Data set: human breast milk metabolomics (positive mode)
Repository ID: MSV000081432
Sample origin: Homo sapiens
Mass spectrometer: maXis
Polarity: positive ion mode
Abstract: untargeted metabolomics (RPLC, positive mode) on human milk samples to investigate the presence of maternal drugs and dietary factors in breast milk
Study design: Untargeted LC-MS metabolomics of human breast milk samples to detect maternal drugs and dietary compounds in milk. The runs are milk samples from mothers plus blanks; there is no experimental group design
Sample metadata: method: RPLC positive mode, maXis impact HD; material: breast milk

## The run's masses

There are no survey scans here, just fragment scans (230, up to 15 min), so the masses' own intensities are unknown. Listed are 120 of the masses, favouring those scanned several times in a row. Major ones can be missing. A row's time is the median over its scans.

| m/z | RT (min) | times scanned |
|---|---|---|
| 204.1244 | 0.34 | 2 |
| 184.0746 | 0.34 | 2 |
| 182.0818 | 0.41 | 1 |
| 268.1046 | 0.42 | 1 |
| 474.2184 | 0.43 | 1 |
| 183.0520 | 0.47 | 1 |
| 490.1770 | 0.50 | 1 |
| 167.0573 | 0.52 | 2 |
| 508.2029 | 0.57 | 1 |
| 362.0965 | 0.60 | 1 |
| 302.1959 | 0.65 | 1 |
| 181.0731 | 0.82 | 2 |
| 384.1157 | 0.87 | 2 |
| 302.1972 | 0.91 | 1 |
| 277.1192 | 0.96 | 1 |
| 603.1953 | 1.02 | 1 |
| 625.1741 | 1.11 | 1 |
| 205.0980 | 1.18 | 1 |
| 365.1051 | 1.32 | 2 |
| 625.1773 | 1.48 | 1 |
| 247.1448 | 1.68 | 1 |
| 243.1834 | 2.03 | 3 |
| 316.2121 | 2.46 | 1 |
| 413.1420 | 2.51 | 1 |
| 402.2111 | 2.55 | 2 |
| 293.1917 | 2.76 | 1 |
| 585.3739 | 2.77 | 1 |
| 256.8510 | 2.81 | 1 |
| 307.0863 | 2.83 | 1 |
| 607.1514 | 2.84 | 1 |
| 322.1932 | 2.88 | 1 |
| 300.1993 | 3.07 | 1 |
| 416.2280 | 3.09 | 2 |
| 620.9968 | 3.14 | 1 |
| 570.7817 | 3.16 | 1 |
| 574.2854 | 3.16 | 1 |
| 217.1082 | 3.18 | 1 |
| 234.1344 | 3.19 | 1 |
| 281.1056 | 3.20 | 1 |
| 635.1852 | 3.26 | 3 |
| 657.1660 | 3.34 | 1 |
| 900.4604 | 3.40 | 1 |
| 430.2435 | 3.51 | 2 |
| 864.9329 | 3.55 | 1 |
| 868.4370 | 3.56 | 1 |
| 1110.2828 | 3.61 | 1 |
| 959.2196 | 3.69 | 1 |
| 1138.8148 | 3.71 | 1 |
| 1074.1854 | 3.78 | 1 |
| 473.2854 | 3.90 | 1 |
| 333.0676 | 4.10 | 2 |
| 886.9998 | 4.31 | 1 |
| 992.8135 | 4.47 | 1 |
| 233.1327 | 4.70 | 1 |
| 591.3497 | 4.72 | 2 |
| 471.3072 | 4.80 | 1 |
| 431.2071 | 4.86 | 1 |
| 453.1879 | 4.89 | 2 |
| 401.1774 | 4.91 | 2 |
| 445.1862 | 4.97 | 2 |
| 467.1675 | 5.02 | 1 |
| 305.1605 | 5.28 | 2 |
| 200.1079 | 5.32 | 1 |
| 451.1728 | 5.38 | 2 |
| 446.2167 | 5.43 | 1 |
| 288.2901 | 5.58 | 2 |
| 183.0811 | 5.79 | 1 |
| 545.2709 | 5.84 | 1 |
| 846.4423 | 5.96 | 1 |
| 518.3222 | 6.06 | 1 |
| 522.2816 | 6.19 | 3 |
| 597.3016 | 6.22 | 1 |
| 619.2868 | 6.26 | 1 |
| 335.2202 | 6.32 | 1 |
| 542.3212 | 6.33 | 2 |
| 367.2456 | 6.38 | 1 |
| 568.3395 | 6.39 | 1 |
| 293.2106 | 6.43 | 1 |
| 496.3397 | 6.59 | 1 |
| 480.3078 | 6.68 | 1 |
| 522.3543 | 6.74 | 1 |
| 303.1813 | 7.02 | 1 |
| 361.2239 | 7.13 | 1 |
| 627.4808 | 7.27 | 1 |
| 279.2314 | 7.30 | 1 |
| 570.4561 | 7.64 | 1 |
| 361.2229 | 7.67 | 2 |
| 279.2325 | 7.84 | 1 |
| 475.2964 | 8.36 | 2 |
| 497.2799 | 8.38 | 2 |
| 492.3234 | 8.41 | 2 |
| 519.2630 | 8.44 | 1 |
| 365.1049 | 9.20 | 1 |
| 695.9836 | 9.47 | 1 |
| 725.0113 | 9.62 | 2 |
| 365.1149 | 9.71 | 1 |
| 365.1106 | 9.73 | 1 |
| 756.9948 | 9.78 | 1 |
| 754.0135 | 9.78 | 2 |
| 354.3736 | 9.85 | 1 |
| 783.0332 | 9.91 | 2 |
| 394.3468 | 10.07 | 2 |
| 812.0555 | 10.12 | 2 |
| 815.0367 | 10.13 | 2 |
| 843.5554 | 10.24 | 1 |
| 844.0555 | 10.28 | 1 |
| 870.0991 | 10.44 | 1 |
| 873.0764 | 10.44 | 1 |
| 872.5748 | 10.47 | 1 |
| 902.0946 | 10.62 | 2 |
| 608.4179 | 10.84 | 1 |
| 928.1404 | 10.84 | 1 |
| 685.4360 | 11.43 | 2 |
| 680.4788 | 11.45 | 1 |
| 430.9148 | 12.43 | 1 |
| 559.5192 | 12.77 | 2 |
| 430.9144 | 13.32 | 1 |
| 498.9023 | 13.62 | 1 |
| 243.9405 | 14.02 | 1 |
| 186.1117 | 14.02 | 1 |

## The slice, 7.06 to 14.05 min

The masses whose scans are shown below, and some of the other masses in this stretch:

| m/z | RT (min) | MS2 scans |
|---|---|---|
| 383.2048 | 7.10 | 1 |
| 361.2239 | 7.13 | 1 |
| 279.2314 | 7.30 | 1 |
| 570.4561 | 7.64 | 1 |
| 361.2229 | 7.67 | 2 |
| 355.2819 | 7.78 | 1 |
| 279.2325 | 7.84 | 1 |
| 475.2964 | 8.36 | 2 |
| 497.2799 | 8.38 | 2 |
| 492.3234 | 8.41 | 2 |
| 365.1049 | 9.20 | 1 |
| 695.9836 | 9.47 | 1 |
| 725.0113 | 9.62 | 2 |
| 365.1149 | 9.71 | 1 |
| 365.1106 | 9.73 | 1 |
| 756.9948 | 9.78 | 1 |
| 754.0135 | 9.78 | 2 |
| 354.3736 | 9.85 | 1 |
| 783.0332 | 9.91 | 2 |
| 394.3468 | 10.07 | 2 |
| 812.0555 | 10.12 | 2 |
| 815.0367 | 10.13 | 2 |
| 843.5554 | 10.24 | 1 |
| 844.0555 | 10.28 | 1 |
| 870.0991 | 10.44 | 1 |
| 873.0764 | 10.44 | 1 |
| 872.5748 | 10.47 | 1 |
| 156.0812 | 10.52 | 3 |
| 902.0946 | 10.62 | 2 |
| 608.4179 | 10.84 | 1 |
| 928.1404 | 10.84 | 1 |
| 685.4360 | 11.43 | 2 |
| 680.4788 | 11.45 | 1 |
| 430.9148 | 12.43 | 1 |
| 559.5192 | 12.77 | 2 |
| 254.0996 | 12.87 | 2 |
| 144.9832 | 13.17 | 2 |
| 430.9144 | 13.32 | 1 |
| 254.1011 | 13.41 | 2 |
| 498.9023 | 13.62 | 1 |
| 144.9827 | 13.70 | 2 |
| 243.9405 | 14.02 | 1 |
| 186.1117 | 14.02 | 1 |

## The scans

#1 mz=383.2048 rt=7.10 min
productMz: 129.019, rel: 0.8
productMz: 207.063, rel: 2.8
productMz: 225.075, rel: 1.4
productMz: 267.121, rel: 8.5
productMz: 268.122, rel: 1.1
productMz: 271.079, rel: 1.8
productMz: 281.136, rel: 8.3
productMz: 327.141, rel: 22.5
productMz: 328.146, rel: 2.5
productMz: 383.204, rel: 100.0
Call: [M+Na]+ of C18H32O7, probably Tributyl citrate, CCCCOC(=O)CC(O)(CC(=O)OCCCC)C(=O)OCCCC. Estimated probability 0.86. Likely class: Carboxylic acids and derivatives.
Fragment ions:
383.204 = C18H32NaO7+ (precursor)
327.141 = C14H24NaO7+ (loss of C4H8)
281.136 = C13H22NaO5+
271.079 = C10H16NaO7+
267.121 = C12H20NaO5+
225.075 = C9H14NaO5+
207.063 = C9H12NaO4+
Structure candidates for C18H32O7 [M+Na]+, most likely first:
Tributyl citrate, CCCCOC(=O)CC(O)(CC(=O)OCCCC)C(=O)OCCCC 86%
tris(2-methylpropyl) 2-hydroxypropane-1,2,3-tricarboxylate, CC(C)COC(=O)CC(O)(CC(=O)OCC(C)C)C(=O)OCC(C)C 6%
something else 8%

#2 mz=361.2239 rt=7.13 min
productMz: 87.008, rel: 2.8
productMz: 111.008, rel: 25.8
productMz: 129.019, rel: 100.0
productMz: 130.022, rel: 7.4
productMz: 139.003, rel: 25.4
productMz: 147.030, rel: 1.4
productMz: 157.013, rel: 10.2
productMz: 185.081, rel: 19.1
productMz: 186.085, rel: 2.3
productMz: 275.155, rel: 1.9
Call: Comes out with scan 1, and the two masses fit one molecule, C18H32O7, as [M+Na]+ there and [M+H]+ here. Tributyl citrate, C18H32O7, [M+H]+, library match (level 2). SMILES CCCCOC(=O)CC(O)(CC(=O)OCCCC)C(=O)OCCCC. Class: Carboxylic acids and derivatives.
Fragment ions:
185.081 = C9H13O4+
157.013 = C6H5O5+
129.019 = C5H5O4+
111.008 = C5H3O3+

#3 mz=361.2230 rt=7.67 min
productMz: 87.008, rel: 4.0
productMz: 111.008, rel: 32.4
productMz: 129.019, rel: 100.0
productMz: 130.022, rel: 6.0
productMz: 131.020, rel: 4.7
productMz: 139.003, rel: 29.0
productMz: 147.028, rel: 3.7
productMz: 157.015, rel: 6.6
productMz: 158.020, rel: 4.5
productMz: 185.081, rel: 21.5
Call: [M+H]+ of C18H32O7; probably Tributyl citrate, CCCCOC(=O)CC(O)(CC(=O)OCCCC)C(=O)OCCCC or a near isomer. Estimated probability 0.90. Likely class: Carboxylic acids and derivatives.
Fragment ions:
185.081 = C9H13O4+
157.015 = C6H5O5+
129.019 = C5H5O4+
111.008 = C5H3O3+
Structure candidates for C18H32O7 [M+H]+, most likely first:
Tributyl citrate, CCCCOC(=O)CC(O)(CC(=O)OCCCC)C(=O)OCCCC 39%
dibutyl 2-(1-butylperoxyethenyl)-2-hydroxybutanedioate, C=C(OOCCCC)C(O)(CC(=O)OCCCC)C(=O)OCCCC 5%
tris(2-methylpropyl) 2-hydroxypropane-1,2,3-tricarboxylate, CC(C)COC(=O)CC(O)(CC(=O)OCC(C)C)C(=O)OCC(C)C 4%
something else 52%

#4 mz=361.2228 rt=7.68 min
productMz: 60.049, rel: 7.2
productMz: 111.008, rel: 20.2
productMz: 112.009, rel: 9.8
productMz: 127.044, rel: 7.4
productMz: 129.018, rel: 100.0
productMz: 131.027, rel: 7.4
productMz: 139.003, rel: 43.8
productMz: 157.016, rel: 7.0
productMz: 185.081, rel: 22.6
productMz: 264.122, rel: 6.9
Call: [M+H]+ of C18H32O7; best candidate, uncertain: Tributyl citrate, CCCCOC(=O)CC(O)(CC(=O)OCCCC)C(=O)OCCCC. Estimated probability 0.58. Likely class: Carboxylic acids and derivatives.
Fragment ions:
185.081 = C9H13O4+
129.018 = C5H5O4+
111.008 = C5H3O3+
Structure candidates for C18H32O7 [M+H]+, most likely first:
Tributyl citrate, CCCCOC(=O)CC(O)(CC(=O)OCCCC)C(=O)OCCCC 58%
CCCCOC(=O)CC(O)(CC(=O)OCC(C)C)C(=O)OCCCC 17%
tris(2-methylpropyl) 2-hydroxypropane-1,2,3-tricarboxylate, CC(C)COC(=O)CC(O)(CC(=O)OCC(C)C)C(=O)OCC(C)C 11%
CCCCOC(=O)CC(O)(CC(=O)OCC(C)C)C(=O)OCC(C)C 4%
something else 10%

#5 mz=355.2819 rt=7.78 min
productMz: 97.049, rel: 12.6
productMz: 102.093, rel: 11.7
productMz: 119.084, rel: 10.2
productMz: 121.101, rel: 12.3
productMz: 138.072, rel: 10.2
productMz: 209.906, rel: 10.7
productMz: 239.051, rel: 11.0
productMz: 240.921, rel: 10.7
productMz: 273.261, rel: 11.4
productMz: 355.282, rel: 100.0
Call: Tentative composition C21H39O4+. This scan alone may not settle the call.

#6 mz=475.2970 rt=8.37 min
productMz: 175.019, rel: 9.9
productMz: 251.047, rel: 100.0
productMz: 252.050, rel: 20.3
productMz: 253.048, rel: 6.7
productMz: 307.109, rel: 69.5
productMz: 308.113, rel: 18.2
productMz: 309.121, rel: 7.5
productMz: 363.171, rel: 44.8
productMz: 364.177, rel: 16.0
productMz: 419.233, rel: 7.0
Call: [M+H]+ of C28H43O4P; best candidate, uncertain: bis(2,4-ditert-butylphenyl) hydrogen phosphate, CC(C)(C)c1ccc(OP(=O)(O)Oc2ccc(C(C)(C)C)cc2C(C)(C)C)c(C(C)(C)C)c1. Estimated probability 0.67. Likely class: Organic phosphoric acids and derivatives.
Fragment ions:
419.233 = C24H36O4P+ (loss of C4H8)
363.171 = C20H28O4P+
307.109 = C16H20O4P+
Structure candidates for C28H43O4P [M+H]+, most likely first:
bis(2,4-ditert-butylphenyl) hydrogen phosphate, CC(C)(C)c1ccc(OP(=O)(O)Oc2ccc(C(C)(C)C)cc2C(C)(C)C)c(C(C)(C)C)c1 67%
something else 33%

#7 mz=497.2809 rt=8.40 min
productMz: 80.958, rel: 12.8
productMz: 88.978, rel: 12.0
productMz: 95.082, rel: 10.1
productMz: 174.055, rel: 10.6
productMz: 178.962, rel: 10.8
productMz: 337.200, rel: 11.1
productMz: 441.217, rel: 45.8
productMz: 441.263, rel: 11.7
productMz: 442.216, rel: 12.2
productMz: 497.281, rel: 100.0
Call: Appears at about the same time as scan 6, and together they fit one molecule, C28H43O4P, as [M+H]+ there and [M+Na]+ here. So this ion is probably C28H43NaO4P+.

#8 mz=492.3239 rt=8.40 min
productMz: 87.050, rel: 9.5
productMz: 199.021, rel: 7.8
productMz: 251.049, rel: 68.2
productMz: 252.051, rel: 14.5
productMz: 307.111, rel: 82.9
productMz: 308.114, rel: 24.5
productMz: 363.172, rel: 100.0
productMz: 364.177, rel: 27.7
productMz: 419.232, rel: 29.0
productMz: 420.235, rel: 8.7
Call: Elutes with scan 6, and the two masses fit one molecule, C28H43O4P, as [M+H]+ there and [M+NH4]+ here. [M+NH4]+ of C28H43O4P; best candidate, uncertain: bis(2,4-ditert-butylphenyl) hydrogen phosphate, CC(C)(C)c1ccc(OP(=O)(O)Oc2ccc(C(C)(C)C)cc2C(C)(C)C)c(C(C)(C)C)c1. Estimated probability 0.58. Likely class: Organic phosphoric acids and derivatives.
Fragment ions:
419.232 = C24H36O4P+ (loss of C4H11N)
363.172 = C20H28O4P+
307.111 = C16H20O4P+
Structure candidates for C28H43O4P [M+NH4]+, most likely first:
bis(2,4-ditert-butylphenyl) hydrogen phosphate, CC(C)(C)c1ccc(OP(=O)(O)Oc2ccc(C(C)(C)C)cc2C(C)(C)C)c(C(C)(C)C)c1 58%
bis(2,6-ditert-butylphenyl) hydrogen phosphate, CC(C)(C)c1cccc(C(C)(C)C)c1OP(=O)(O)Oc1c(C(C)(C)C)cccc1C(C)(C)C 4%
bis(3,5-ditert-butylphenyl) hydrogen phosphate, CC(C)(C)c1cc(OP(=O)(O)Oc2cc(C(C)(C)C)cc(C(C)(C)C)c2)cc(C(C)(C)C)c1 3%
something else 35%

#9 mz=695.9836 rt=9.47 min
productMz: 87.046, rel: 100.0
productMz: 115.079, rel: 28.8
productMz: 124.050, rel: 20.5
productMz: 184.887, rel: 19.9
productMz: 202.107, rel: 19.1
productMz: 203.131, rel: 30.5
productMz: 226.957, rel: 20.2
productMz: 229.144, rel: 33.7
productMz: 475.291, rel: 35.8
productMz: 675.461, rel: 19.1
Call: Low-mass fragments fit 87.046 C4H7O2+.

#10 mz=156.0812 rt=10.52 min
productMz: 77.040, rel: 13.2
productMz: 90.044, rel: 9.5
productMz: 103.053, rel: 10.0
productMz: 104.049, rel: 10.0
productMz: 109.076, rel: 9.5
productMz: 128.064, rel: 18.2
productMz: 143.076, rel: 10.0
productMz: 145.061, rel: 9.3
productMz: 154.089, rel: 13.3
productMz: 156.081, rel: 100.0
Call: The ion is C11H10N+. This scan alone may not settle the call.

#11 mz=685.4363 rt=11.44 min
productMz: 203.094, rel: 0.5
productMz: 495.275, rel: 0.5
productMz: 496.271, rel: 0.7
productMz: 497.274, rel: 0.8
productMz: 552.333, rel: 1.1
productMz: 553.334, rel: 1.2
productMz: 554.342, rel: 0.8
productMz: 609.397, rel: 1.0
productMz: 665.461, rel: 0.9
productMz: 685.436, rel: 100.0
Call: Tentative composition C42H63NaO4P+. Another ion of the same compound would help confirm this.

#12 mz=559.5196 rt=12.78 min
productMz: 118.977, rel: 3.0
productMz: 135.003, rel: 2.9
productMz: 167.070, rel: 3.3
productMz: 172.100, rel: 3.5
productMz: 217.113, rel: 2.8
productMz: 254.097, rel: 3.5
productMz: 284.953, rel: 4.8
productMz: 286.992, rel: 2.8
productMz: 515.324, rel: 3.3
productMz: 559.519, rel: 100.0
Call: Tentative composition C34H68N2NaO2+. Another ion of the same compound would help confirm this.

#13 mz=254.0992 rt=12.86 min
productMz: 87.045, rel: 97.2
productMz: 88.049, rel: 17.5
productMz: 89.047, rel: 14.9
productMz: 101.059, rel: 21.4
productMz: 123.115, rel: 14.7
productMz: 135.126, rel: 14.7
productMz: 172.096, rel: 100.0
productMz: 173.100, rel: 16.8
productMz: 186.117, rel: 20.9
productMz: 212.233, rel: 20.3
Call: Ion C10H17NNaO5+, likely [M+Na]+ of C10H17NO5; structure open. Estimated probability 0.72. Likely class: Carboxylic acids and derivatives. This scan alone may not settle the call.
Fragment ions:
101.059 = C5H9O2+
87.045 = C4H7O2+
Structure candidates for C10H17NO5 [M+Na]+, most likely first:
2-[acetyl(2-acetyloxyethyl)amino]ethyl acetate, CC(=O)OCCN(CCOC(C)=O)C(C)=O 37%
something else 63%

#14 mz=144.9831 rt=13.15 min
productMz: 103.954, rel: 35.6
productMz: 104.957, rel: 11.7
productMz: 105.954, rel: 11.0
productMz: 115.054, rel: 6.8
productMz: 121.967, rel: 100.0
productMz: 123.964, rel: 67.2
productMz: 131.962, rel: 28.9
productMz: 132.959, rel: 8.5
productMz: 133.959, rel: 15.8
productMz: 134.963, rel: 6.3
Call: Reads as inorganic or metal-containing ion. Estimated probability 0.80.

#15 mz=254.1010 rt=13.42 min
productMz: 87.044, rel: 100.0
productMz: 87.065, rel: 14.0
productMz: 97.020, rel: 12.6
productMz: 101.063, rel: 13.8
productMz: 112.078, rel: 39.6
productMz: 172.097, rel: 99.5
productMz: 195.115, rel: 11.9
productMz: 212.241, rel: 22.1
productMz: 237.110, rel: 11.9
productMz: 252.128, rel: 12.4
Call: [M+Na]+ of C10H17NO5; best candidate, uncertain: 2-[acetyl(2-acetyloxyethyl)amino]ethyl acetate, CC(=O)OCCN(CCOC(C)=O)C(C)=O. This scan alone may not settle the call. Estimated probability 0.59.
Fragment ions:
87.044 = C4H7O2+
Structure candidates for C10H17NO5 [M+Na]+, most likely first:
2-[acetyl(2-acetyloxyethyl)amino]ethyl acetate, CC(=O)OCCN(CCOC(C)=O)C(C)=O 59%
something else 41%

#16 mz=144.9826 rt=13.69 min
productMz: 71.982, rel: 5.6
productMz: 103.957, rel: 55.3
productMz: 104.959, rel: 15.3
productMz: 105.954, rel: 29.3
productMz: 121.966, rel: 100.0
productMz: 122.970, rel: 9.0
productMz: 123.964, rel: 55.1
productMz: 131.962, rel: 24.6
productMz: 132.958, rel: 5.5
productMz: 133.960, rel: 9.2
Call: Reads as inorganic or metal-containing ion. Estimated probability 0.80.

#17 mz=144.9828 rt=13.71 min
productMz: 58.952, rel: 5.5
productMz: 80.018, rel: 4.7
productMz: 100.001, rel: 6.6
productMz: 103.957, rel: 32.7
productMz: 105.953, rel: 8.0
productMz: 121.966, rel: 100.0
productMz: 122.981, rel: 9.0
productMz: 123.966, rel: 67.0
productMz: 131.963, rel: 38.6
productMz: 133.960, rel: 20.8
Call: Reads as inorganic or metal-containing ion. Estimated probability 0.80.

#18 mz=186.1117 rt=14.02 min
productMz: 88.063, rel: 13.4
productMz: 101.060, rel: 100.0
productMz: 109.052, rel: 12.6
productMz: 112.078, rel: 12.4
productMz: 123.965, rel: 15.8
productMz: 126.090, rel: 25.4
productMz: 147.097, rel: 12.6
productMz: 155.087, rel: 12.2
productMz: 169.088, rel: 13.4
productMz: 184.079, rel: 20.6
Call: Tentative composition C9H16NO3+.

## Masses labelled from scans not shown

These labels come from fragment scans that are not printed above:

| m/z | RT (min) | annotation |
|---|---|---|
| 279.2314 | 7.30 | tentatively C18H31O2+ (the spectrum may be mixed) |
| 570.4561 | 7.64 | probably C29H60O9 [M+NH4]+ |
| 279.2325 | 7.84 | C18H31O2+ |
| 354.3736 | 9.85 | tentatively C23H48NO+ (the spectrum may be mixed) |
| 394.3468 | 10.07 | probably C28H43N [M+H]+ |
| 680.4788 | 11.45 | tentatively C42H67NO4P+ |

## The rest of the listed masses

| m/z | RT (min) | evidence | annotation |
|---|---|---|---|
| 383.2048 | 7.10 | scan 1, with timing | probably [M+Na]+ of the molecule that gives 361.2239 (putatively Tributyl citrate), usually a lab contaminant |
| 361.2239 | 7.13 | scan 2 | putatively Tributyl citrate, C18H32O7 [M+H]+, usually a lab contaminant |
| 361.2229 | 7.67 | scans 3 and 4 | likely Tributyl citrate or an isomer, C18H32O7 [M+H]+, usually a lab contaminant |
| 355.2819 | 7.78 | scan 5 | tentatively C21H39O4+ |
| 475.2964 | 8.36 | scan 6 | tentatively bis(2,4-ditert-butylphenyl) hydrogen phosphate, C28H43O4P [M+H]+, usually a lab contaminant |
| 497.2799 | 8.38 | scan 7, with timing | probably [M+Na]+ of the molecule that gives 475.2964 (C28H43O4P), usually a lab contaminant |
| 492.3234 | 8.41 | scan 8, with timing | probably [M+NH4]+ of the molecule that gives 475.2964 (C28H43O4P), usually a lab contaminant |
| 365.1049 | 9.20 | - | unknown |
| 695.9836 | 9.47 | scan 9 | unknown |
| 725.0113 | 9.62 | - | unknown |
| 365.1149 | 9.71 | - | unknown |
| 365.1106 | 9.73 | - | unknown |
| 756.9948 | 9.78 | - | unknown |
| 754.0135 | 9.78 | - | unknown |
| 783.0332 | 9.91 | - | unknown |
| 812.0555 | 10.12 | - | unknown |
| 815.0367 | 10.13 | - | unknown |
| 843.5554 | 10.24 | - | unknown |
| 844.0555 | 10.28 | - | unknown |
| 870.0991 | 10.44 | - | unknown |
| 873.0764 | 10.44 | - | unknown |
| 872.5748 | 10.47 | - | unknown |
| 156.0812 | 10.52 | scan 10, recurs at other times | probably C11H10N+ (perhaps background, or a peak's tail) |
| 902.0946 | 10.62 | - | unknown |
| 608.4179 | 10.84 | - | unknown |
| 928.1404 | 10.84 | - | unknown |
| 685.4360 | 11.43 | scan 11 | tentatively C42H63NaO4P+ |
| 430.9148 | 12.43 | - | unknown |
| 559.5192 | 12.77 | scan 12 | tentatively C34H68N2NaO2+ |
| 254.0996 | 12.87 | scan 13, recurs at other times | probably C10H17NO5 [M+Na]+ (perhaps background, or a peak's tail) |
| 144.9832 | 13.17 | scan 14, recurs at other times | probably an inorganic or metal-containing ion (perhaps background, or a peak's tail) |
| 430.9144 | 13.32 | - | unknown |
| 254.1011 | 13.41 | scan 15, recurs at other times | tentatively 2-[acetyl(2-acetyloxyethyl)amino]ethyl acetate, C10H17NO5 [M+Na]+, usually a lab contaminant (perhaps background, or a peak's tail) |
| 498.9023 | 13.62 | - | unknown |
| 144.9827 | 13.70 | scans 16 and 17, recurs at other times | probably an inorganic or metal-containing ion (perhaps background, or a peak's tail) |
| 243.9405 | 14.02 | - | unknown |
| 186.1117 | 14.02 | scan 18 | tentatively C9H16NO3+ |

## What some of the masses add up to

- At 7.13 min, 2 masses probably come from one molecule, putatively Tributyl citrate (C18H32O7), usually a lab contaminant: 361.2239 [M+H]+ and 383.2048 [M+Na]+.
- At 8.36 min, 3 masses probably come from one molecule, tentatively bis(2,4-ditert-butylphenyl) hydrogen phosphate (C28H43O4P), usually a lab contaminant: 475.2964 [M+H]+, 497.2799 [M+Na]+ and 492.3234 [M+NH4]+.